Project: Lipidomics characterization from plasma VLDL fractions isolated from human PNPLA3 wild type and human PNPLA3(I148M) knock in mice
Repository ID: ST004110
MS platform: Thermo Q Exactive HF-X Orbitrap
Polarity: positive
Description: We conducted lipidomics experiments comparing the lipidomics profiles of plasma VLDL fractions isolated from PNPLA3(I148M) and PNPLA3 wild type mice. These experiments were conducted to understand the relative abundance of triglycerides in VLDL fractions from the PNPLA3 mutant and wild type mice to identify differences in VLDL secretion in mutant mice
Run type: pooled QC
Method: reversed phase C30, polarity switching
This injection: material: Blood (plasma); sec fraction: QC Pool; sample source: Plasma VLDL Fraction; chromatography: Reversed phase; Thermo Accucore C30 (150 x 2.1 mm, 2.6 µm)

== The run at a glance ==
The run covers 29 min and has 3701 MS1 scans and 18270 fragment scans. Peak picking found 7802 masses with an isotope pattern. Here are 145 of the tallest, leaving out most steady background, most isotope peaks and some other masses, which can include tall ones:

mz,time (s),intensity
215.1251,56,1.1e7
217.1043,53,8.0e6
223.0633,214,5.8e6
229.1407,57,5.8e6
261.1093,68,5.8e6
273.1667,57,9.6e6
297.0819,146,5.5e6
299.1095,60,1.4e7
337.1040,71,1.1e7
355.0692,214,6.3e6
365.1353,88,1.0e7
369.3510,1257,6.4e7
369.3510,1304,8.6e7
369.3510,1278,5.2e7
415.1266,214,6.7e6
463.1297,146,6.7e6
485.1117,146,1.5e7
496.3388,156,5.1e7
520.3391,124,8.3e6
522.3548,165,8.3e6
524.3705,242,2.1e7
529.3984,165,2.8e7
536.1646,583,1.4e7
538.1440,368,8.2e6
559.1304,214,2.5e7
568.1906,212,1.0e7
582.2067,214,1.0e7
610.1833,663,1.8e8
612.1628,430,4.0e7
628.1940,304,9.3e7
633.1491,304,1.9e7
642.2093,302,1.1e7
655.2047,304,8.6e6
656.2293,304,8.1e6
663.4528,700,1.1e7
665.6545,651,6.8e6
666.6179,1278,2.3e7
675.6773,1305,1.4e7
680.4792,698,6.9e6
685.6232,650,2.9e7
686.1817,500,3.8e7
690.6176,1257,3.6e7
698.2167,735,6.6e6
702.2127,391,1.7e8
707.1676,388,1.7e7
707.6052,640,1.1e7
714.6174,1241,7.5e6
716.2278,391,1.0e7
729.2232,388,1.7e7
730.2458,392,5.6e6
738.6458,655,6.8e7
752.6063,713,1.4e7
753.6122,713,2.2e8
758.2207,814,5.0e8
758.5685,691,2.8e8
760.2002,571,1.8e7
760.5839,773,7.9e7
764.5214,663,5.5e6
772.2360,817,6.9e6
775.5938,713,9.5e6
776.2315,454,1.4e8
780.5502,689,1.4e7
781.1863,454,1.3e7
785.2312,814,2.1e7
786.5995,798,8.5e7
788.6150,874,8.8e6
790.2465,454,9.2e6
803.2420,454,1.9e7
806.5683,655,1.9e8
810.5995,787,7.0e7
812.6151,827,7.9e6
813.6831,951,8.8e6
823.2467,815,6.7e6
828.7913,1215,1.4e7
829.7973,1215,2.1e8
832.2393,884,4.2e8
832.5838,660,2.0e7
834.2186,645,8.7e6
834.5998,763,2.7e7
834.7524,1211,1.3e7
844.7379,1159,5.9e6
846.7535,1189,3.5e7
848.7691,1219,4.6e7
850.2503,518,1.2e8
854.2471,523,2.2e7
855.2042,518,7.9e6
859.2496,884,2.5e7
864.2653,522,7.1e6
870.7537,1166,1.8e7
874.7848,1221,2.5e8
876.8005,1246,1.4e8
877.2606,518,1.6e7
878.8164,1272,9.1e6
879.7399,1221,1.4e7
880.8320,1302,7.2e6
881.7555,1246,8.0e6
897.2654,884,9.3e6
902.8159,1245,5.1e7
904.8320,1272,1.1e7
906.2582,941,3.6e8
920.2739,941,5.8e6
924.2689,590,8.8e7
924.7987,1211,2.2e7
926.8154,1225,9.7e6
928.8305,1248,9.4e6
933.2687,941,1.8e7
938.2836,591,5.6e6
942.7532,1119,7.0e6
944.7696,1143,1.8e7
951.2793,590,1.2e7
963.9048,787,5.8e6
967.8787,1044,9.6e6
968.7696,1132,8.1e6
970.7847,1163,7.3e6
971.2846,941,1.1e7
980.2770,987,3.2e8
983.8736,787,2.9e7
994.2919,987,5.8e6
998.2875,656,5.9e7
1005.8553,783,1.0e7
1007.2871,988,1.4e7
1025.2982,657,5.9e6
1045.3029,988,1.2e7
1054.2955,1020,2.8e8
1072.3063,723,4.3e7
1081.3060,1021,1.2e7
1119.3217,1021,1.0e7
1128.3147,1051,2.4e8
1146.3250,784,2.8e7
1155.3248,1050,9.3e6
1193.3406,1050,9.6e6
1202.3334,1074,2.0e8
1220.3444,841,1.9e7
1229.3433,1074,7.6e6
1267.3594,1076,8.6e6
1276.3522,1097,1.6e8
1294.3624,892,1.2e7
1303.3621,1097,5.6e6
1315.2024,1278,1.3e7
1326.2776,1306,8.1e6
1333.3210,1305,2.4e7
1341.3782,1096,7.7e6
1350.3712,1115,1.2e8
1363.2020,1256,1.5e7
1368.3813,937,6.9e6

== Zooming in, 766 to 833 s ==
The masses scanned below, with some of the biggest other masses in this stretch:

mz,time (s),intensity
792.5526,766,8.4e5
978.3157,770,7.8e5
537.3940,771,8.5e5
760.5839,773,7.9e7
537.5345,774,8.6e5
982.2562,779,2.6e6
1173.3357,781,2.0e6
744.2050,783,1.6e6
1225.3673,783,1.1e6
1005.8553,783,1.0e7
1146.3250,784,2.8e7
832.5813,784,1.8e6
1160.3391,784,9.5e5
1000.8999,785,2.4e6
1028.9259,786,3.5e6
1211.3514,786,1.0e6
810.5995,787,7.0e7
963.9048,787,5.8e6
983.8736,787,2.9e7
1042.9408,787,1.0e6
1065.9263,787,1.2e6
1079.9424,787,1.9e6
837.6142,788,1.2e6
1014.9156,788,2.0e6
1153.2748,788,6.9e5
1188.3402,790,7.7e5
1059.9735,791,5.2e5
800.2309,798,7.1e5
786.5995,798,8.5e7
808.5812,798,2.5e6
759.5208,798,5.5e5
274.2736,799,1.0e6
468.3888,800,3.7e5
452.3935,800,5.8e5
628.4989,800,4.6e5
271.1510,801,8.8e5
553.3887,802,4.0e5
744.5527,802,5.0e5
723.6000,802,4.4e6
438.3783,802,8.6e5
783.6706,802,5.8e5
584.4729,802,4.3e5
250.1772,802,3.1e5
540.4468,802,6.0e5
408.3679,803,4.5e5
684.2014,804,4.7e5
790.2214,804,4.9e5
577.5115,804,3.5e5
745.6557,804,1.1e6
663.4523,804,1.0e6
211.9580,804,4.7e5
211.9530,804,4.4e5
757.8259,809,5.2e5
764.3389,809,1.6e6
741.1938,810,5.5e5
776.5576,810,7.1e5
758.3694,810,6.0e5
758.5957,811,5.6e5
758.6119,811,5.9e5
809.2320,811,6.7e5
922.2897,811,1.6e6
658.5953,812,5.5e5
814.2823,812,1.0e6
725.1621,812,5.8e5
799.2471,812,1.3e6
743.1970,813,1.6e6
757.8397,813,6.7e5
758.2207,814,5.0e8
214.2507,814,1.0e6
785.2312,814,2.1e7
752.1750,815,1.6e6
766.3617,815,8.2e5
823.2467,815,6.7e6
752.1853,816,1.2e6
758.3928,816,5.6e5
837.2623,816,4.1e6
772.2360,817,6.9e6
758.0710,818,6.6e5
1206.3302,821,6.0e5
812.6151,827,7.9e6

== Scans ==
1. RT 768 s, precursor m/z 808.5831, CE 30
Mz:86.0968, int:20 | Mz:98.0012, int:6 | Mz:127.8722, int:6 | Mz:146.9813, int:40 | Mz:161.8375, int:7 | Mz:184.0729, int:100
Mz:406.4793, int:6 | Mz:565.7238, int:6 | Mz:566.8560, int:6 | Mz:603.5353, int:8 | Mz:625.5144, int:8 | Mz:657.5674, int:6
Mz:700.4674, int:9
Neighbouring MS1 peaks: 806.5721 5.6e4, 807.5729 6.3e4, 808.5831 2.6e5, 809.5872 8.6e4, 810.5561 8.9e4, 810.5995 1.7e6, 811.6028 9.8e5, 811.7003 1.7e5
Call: Composition C44H84NNaO8P+; not identified further. Class: Glycerophospholipids. This ion alone may not settle the call.
Annotated peaks:
m/z 86.0968 C5H12N+
m/z 146.9813 C2H5NaO4P+
m/z 603.5353 C39H71O4+

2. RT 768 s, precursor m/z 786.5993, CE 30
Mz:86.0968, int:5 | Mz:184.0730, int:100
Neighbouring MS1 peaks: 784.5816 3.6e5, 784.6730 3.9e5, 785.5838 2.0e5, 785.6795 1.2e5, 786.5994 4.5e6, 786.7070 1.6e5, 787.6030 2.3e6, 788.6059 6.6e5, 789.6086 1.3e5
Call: Composition C44H85NO8P+; not identified further. Class: Glycerophospholipids.
Annotated peaks:
m/z 86.0968 C5H12N+
m/z 184.0730 C5H15NO4P+

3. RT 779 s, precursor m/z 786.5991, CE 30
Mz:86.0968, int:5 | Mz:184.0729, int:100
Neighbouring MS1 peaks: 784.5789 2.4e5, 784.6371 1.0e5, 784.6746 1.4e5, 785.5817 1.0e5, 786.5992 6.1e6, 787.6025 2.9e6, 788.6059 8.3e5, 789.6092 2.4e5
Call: Composition C44H85NO8P+; not identified further. Class: Glycerophospholipids.
Annotated peaks:
m/z 86.0968 C5H12N+
m/z 184.0729 C5H15NO4P+

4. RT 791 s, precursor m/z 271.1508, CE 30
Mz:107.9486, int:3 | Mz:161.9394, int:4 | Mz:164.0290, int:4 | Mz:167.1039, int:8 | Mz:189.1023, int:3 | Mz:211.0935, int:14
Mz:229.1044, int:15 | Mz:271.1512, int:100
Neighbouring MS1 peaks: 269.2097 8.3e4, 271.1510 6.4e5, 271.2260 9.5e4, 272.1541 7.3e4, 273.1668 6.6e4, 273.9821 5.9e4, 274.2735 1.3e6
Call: Mass differences fit C3H6 to 229.1044. Formula: undetermined. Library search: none.

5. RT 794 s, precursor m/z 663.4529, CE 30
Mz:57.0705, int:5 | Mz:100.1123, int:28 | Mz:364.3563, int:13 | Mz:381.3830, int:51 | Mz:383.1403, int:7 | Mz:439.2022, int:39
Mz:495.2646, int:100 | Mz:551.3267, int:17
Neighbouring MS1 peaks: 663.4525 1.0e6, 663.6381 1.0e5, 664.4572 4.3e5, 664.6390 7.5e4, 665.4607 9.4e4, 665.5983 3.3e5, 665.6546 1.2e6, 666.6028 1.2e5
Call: Best ion formula, uncertain: C42H64O4P+. A better scan would help confirm this.

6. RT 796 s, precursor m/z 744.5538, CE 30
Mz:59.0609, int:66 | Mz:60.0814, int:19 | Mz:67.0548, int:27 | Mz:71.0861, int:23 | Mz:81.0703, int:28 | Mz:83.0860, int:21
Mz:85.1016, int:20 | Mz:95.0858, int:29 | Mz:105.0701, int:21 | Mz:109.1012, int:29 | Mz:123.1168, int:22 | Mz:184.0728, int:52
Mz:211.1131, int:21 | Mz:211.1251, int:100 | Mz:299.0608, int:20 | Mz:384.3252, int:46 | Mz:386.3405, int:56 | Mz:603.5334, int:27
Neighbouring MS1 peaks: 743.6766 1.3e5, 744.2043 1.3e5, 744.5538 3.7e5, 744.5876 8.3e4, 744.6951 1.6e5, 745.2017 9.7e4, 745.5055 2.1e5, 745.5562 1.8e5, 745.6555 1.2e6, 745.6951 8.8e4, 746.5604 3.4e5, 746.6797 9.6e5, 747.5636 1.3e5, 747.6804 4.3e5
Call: Best ion formula, uncertain: C41H79NO8P+. Class: Glycerophospholipids. The spectrum may be mixed.
Annotated peaks:
m/z 60.0814 C3H10N+
m/z 67.0548 C5H7+
m/z 71.0861 C5H11+
m/z 81.0703 C6H9+
m/z 83.0860 C6H11+
m/z 85.1016 C6H13+
m/z 95.0858 C7H11+
m/z 105.0701 C8H9+
m/z 109.1012 C8H13+
m/z 123.1168 C9H15+
m/z 184.0728 C5H15NO4P+
m/z 603.5334 C39H71O4+

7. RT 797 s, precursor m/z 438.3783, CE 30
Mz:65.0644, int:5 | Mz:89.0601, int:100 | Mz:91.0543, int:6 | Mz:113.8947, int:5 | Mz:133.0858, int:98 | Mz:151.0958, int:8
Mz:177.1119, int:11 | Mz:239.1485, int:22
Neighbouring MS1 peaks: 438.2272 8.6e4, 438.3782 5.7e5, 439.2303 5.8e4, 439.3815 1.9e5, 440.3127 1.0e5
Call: C23H52NO6+; most likely C23H48O6 as [M+NH4]+. No structure assigned.
Annotated peaks:
m/z 91.0543 C7H7+
m/z 151.0958 C6H15O4+
m/z 239.1485 C10H23O6+
Possible structures for C23H48O6 [M+NH4]+ (probability):
13% 2-[2-[2-[2-(2-tridecoxyethoxy)ethoxy]ethoxy]ethoxy]ethanol, CCCCCCCCCCCCCOCCOCCOCCOCCOCCO
8% CCCCCCCCCCCC(C)OCCOCCOCCOCCOCCO (in silico)
3% CCCCCCCC(CCCCC)OCCOCCOCCOCCOCCO
76% other

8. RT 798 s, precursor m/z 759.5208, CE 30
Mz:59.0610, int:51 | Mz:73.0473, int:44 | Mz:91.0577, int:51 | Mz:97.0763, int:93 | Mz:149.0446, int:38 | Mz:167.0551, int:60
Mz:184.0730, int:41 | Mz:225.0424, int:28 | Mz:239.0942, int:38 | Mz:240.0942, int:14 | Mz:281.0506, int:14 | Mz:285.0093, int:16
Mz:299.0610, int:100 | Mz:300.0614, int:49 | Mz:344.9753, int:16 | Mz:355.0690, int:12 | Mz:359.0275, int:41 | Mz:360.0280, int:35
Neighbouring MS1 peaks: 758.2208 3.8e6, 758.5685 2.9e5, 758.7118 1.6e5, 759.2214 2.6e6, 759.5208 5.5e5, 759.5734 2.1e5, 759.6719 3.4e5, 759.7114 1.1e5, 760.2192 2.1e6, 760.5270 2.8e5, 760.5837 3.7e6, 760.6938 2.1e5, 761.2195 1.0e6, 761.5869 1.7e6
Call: Low-mass fragments fit 149.0446 C5H9O5+, 97.0763 C5H9N2+. Formula: undetermined. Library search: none. The spectrum may be mixed.

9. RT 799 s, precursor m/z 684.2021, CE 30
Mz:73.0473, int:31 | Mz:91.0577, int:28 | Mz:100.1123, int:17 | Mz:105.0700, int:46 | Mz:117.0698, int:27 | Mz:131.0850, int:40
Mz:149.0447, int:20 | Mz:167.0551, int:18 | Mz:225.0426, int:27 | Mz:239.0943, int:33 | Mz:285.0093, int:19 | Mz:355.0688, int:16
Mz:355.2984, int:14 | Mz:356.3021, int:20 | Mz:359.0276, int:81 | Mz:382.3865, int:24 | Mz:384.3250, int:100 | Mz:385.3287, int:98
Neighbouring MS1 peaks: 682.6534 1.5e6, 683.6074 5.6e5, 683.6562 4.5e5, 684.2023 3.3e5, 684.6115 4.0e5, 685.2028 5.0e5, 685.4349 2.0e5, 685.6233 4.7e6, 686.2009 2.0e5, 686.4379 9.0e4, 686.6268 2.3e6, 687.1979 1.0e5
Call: Low-mass fragments fit 149.0447 C5H9O5+, 117.0698 C9H9+, 105.0700 C8H9+, 100.1123 C6H14N+. Formula: undetermined. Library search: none. The spectrum may be mixed.

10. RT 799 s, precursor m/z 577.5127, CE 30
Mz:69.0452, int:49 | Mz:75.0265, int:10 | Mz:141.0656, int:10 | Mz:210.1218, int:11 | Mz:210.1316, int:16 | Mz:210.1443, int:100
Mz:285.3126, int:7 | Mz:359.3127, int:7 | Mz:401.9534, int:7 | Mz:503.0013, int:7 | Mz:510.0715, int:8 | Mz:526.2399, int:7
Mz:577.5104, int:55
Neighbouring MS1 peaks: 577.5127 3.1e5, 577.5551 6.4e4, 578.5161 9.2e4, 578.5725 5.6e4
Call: Low-mass fragments fit 141.0656 C6H9N2O2+, 69.0452 C3H5N2+. Formula: undetermined. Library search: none.

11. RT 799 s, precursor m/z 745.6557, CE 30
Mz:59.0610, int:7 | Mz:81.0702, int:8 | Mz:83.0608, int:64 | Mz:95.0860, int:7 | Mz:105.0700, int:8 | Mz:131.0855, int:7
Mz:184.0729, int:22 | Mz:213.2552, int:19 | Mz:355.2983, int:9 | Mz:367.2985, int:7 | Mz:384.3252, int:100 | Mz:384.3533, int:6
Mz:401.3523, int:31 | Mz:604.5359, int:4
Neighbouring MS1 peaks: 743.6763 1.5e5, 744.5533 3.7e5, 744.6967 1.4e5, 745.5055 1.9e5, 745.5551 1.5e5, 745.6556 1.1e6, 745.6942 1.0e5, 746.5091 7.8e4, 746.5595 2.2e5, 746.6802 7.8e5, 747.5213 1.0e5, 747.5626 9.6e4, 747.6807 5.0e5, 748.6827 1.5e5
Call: Low-mass fragments fit 131.0855 C10H11+, 105.0700 C8H9+, 95.0860 C7H11+, 83.0608 C4H7N2+, 81.0702 C6H9+. Formula: undetermined. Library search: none.

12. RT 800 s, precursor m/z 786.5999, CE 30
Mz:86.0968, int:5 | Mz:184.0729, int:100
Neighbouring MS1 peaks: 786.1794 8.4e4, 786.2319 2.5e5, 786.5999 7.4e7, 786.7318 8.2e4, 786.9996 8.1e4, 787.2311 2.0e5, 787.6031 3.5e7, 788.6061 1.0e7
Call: Composition C44H85NO8P+; not identified further.
Annotated peaks:
m/z 86.0968 C5H12N+
m/z 184.0729 C5H15NO4P+

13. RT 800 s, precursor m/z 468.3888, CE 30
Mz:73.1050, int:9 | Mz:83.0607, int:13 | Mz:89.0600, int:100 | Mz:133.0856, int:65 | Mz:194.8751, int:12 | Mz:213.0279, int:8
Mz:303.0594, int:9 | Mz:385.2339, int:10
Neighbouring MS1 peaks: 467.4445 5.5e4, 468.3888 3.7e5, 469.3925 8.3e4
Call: Best ion formula, uncertain: C24H54NO7+.
Possible structures for C24H50O7 [M+NH4]+ (probability):
16% Hexaethylene glycol monododecyl ether, CCCCCCCCCCCCOCCOCCOCCOCCOCCOCCO
84% other

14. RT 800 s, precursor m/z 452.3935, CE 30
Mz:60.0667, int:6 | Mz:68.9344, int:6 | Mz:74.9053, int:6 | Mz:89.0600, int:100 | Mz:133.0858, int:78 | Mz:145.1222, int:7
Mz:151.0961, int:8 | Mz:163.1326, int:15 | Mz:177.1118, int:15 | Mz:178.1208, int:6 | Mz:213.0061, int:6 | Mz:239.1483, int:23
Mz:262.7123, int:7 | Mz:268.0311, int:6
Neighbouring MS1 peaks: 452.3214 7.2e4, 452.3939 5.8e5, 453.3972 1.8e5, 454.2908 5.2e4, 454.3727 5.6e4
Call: [M+NH4]+ of C24H50O6; a weak lead is CCCCCCCCCCCCCCOCCOCCOCCOCCOCCO or something close to it.
Annotated peaks:
m/z 145.1222 C8H17O2+
m/z 151.0961 C6H15O4+
m/z 163.1326 C8H19O3+
m/z 239.1483 C10H23O6+
Possible structures for C24H50O6 [M+NH4]+ (probability):
42% CCCCCCCCCCCCCCOCCOCCOCCOCCOCCO
58% other

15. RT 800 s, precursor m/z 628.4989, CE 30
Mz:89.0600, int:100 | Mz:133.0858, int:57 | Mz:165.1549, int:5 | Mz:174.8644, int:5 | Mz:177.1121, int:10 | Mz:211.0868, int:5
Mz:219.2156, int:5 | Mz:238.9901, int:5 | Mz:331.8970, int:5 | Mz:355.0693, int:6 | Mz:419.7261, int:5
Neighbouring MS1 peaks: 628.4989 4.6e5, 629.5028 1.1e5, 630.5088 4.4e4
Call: [M+NH4]+ of C32H66O10; a weak lead is CCCCCCCCCCCCCCOCCOCCOCCOCCOCCOCCOCCOCCOCCO or something close to it. Class: Organooxygen compounds.
Annotated peaks:
m/z 89.0600 C4H9O2+
m/z 133.0858 C6H13O3+
m/z 177.1121 C8H17O4+
Possible structures for C32H66O10 [M+NH4]+ (probability):
38% CCCCCCCCCCCCCCOCCOCCOCCOCCOCCOCCOCCOCCOCCO
62% other

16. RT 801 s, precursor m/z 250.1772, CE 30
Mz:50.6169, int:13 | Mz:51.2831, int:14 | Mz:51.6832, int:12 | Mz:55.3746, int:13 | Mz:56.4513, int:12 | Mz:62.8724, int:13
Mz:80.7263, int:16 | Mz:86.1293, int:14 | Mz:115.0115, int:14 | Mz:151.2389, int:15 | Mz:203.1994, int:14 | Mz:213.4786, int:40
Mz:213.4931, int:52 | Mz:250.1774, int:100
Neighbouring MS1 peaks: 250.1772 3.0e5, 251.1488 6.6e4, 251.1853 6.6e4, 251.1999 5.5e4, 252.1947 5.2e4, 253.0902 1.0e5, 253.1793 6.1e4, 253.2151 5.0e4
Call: Composition C13H25NNaO2+; not identified further. This ion alone may not settle the call. Much of the strong signal is not assigned to this ion.

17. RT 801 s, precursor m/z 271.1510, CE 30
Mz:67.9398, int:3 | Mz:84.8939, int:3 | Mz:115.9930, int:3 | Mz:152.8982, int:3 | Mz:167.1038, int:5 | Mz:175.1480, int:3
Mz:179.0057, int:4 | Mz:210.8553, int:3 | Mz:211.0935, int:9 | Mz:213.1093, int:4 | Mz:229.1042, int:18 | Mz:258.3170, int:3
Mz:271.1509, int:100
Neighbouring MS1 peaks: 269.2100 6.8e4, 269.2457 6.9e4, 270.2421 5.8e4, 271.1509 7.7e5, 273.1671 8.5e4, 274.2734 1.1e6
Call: Mass differences fit C3H6 to 229.1042. Formula: undetermined. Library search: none.

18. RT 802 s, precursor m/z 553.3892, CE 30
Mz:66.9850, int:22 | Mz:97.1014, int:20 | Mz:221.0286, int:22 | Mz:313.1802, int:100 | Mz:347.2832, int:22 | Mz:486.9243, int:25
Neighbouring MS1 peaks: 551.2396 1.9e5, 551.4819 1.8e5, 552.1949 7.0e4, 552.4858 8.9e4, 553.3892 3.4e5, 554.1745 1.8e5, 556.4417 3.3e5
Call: Best ion formula, uncertain: C30H58NaO5S+. This ion alone may not settle the call.
Annotated peaks:
m/z 66.9850 H3O2S+
m/z 97.1014 C7H13+
m/z 313.1802 C15H30NaO3S+

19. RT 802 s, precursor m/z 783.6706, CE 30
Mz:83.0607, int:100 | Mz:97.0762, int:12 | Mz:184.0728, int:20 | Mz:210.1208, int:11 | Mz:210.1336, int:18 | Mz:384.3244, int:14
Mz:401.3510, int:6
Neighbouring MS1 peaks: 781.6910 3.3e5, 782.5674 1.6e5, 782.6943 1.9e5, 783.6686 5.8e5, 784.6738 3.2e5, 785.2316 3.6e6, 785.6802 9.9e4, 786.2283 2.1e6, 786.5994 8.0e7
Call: Low-mass fragments fit 97.0762 C5H9N2+, 83.0607 C4H7N2+. Formula: undetermined. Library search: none.

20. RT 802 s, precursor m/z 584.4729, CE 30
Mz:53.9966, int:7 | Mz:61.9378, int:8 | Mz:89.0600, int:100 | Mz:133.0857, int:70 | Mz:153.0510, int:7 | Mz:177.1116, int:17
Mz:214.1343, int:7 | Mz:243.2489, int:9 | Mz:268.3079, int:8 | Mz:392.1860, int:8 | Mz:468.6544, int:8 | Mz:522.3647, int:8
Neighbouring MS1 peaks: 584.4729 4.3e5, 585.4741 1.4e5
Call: Best ion formula, uncertain: C30H66NO9+. This spectrum alone may not be enough to confirm it.
Annotated peaks:
m/z 89.0600 C4H9O2+
m/z 133.0857 C6H13O3+
m/z 177.1116 C8H17O4+
Possible structures for C30H62O9 [M+NH4]+ (probability):
26% CCCCCCCCCCCCCCOCCOCCOCCOCCOCCOCCOCCOCCO
74% other

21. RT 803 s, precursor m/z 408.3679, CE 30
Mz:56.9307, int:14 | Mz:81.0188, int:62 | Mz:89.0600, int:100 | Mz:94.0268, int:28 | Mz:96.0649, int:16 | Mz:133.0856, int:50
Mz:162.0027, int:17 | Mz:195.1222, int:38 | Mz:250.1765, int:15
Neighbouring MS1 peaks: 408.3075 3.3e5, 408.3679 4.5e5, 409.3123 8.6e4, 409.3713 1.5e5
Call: Best ion formula, uncertain: C22H50NO5+. This spectrum alone may not be enough to confirm it.
Annotated peaks:
m/z 195.1222 C8H19O5+
Possible structures for C22H46O5 [M+NH4]+ (probability):
19% 2-[2-[2-(2-tetradecoxyethoxy)ethoxy]ethoxy]ethanol, CCCCCCCCCCCCCCOCCOCCOCCOCCO
81% other

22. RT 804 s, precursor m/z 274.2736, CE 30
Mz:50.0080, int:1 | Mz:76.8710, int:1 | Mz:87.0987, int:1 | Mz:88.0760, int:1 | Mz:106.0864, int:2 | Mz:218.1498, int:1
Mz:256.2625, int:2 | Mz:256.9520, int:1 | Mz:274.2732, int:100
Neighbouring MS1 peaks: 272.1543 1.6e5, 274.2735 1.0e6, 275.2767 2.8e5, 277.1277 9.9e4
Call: [M+H]+ of C16H35NO2; a weak lead is Lauryldiethanolamine, CCCCCCCCCCCCN(CCO)CCO or something close to it.

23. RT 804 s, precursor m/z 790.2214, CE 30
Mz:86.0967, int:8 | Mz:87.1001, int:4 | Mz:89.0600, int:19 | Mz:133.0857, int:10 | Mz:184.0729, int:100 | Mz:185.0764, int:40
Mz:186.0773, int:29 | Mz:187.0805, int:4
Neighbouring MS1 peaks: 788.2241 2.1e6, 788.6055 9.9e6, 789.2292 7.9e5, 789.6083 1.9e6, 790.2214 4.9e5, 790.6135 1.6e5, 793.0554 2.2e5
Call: Low-mass fragments fit 133.0857 C6H13O3+, 89.0600 C4H9O2+, 86.0967 C5H12N+. Formula: undetermined. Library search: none.

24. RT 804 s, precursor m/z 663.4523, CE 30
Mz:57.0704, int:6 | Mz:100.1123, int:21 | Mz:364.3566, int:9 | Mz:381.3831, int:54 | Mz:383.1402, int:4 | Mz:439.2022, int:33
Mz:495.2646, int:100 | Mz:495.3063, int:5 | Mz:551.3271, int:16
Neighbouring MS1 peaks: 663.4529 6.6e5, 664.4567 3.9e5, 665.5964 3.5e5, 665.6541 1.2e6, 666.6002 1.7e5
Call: Best ion formula, uncertain: C42H64O4P+. A better scan would help confirm this.

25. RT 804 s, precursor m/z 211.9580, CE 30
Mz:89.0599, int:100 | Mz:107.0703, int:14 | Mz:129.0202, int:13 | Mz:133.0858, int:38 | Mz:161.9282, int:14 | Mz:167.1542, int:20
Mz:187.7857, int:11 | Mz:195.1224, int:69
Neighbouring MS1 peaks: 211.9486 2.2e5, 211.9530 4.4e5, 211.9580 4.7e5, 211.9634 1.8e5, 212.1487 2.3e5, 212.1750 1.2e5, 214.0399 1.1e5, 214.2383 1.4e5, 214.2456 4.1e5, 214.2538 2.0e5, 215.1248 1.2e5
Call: Formula: undetermined. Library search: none. The spectrum may be mixed.

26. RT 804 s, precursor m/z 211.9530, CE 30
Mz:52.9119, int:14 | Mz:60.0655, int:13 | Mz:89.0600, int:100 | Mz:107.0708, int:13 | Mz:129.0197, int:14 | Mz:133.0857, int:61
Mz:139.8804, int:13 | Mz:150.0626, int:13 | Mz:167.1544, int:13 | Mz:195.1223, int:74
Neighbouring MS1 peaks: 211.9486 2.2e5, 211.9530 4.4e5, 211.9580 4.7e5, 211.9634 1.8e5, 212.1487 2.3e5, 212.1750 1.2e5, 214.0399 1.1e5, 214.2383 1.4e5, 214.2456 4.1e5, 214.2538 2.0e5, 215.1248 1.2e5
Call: Formula: undetermined. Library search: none. The spectrum may be mixed.

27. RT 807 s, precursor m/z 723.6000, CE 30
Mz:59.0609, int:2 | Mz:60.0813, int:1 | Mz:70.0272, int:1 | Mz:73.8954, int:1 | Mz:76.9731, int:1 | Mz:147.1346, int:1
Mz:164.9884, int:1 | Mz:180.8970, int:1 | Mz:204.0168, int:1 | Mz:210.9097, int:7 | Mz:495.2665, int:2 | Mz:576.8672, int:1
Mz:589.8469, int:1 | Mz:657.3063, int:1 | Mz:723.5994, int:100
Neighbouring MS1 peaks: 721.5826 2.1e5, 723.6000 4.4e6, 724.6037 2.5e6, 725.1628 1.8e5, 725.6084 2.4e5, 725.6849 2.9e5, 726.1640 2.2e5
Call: Low-mass fragments fit 60.0813 C3H10N+, 59.0609 C2H7N2+. Formula: undetermined. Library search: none.

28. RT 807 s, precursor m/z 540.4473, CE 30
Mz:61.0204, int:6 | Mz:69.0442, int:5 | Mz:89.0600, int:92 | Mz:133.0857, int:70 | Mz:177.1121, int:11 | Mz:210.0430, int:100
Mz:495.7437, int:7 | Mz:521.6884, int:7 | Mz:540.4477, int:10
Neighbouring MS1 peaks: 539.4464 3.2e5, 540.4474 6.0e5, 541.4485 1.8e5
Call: Composition C28H62NO8+; not identified further.

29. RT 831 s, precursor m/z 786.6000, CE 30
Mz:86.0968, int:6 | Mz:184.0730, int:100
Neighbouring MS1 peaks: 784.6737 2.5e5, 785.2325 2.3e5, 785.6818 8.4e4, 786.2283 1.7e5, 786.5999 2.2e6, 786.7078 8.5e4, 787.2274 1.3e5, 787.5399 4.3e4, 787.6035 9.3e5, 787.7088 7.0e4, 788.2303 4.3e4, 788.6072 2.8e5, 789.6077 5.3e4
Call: Composition C44H85NO8P+; not identified further.
Annotated peaks:
m/z 86.0968 C5H12N+
m/z 184.0730 C5H15NO4P+

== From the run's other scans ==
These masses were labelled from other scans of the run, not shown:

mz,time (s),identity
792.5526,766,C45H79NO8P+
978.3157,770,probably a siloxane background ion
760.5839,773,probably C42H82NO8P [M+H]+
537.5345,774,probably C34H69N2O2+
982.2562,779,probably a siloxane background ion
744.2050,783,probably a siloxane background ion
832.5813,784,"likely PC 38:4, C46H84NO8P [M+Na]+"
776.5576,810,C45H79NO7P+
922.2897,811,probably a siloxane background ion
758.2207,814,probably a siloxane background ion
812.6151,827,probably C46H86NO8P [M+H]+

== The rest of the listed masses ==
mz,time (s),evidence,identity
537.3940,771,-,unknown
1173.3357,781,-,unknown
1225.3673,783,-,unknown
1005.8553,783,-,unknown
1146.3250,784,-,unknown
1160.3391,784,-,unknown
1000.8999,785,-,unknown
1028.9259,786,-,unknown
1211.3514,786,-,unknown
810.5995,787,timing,probably [M+H]+ of the molecule that gives 832.5813 (likely PC 38:4)
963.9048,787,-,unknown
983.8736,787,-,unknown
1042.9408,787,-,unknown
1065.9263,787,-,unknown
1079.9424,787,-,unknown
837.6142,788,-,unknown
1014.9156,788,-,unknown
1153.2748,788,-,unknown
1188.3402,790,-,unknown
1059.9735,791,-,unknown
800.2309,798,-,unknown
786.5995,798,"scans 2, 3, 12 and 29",C44H85NO8P+
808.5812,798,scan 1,probably C44H84NNaO8P+
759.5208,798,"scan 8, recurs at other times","unknown (perhaps background, or a peak's tail)"
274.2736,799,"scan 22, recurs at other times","tentatively Lauryldiethanolamine or an isomer, C16H35NO2 [M+H]+, usually a lab contaminant (perhaps background, or a peak's tail)"
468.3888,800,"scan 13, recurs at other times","tentatively C24H54NO7+ (perhaps background, or a peak's tail)"
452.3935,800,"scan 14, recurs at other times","tentatively CCCCCCCCCCCCCCOCCOCCOCCOCCOCCO or an isomer, C24H50O6 [M+NH4]+, usually a lab contaminant (perhaps background, or a peak's tail)"
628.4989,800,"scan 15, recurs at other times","tentatively CCCCCCCCCCCCCCOCCOCCOCCOCCOCCOCCOCCOCCOCCO or an isomer, C32H66O10 [M+NH4]+, usually a lab contaminant (perhaps background, or a peak's tail)"
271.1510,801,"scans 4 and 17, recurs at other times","unknown (perhaps background, or a peak's tail)"
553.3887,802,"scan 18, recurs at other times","tentatively C30H58NaO5S+ (perhaps background, or a peak's tail)"
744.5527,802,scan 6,tentatively C41H79NO8P+ (the spectrum may be mixed)
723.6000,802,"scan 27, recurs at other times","unknown (perhaps background, or a peak's tail)"
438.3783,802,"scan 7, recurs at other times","probably C23H48O6 [M+NH4]+ (perhaps background, or a peak's tail)"
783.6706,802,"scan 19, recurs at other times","unknown (perhaps background, or a peak's tail)"
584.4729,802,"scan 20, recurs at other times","tentatively C30H66NO9+ (perhaps background, or a peak's tail)"
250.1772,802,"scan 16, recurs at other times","probably C13H25NNaO2+ (the spectrum may be mixed) (perhaps background, or a peak's tail)"
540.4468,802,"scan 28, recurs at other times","C28H62NO8+ (perhaps background, or a peak's tail)"
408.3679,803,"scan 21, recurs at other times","tentatively C22H50NO5+ (perhaps background, or a peak's tail)"
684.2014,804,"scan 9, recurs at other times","unknown (perhaps background, or a peak's tail)"
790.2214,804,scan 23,unknown
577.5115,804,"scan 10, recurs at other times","unknown (perhaps background, or a peak's tail)"
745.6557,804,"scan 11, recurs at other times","unknown (perhaps background, or a peak's tail)"
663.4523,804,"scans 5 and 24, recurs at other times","tentatively C42H64O4P+ (perhaps background, or a peak's tail)"
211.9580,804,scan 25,unknown
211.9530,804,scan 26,unknown
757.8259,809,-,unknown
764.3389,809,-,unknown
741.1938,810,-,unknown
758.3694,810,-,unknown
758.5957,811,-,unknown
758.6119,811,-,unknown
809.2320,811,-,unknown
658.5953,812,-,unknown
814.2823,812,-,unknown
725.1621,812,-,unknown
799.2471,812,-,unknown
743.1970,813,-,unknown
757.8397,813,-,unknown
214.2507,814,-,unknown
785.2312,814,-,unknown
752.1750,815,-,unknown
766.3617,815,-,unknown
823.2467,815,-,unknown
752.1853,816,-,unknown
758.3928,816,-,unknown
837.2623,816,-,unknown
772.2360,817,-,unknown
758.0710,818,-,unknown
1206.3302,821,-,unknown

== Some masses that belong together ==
- At 784 s, 2 masses probably come from one molecule, likely PC 38:4 (C46H84NO8P): 832.5813 [M+Na]+ and 810.5995 [M+H]+.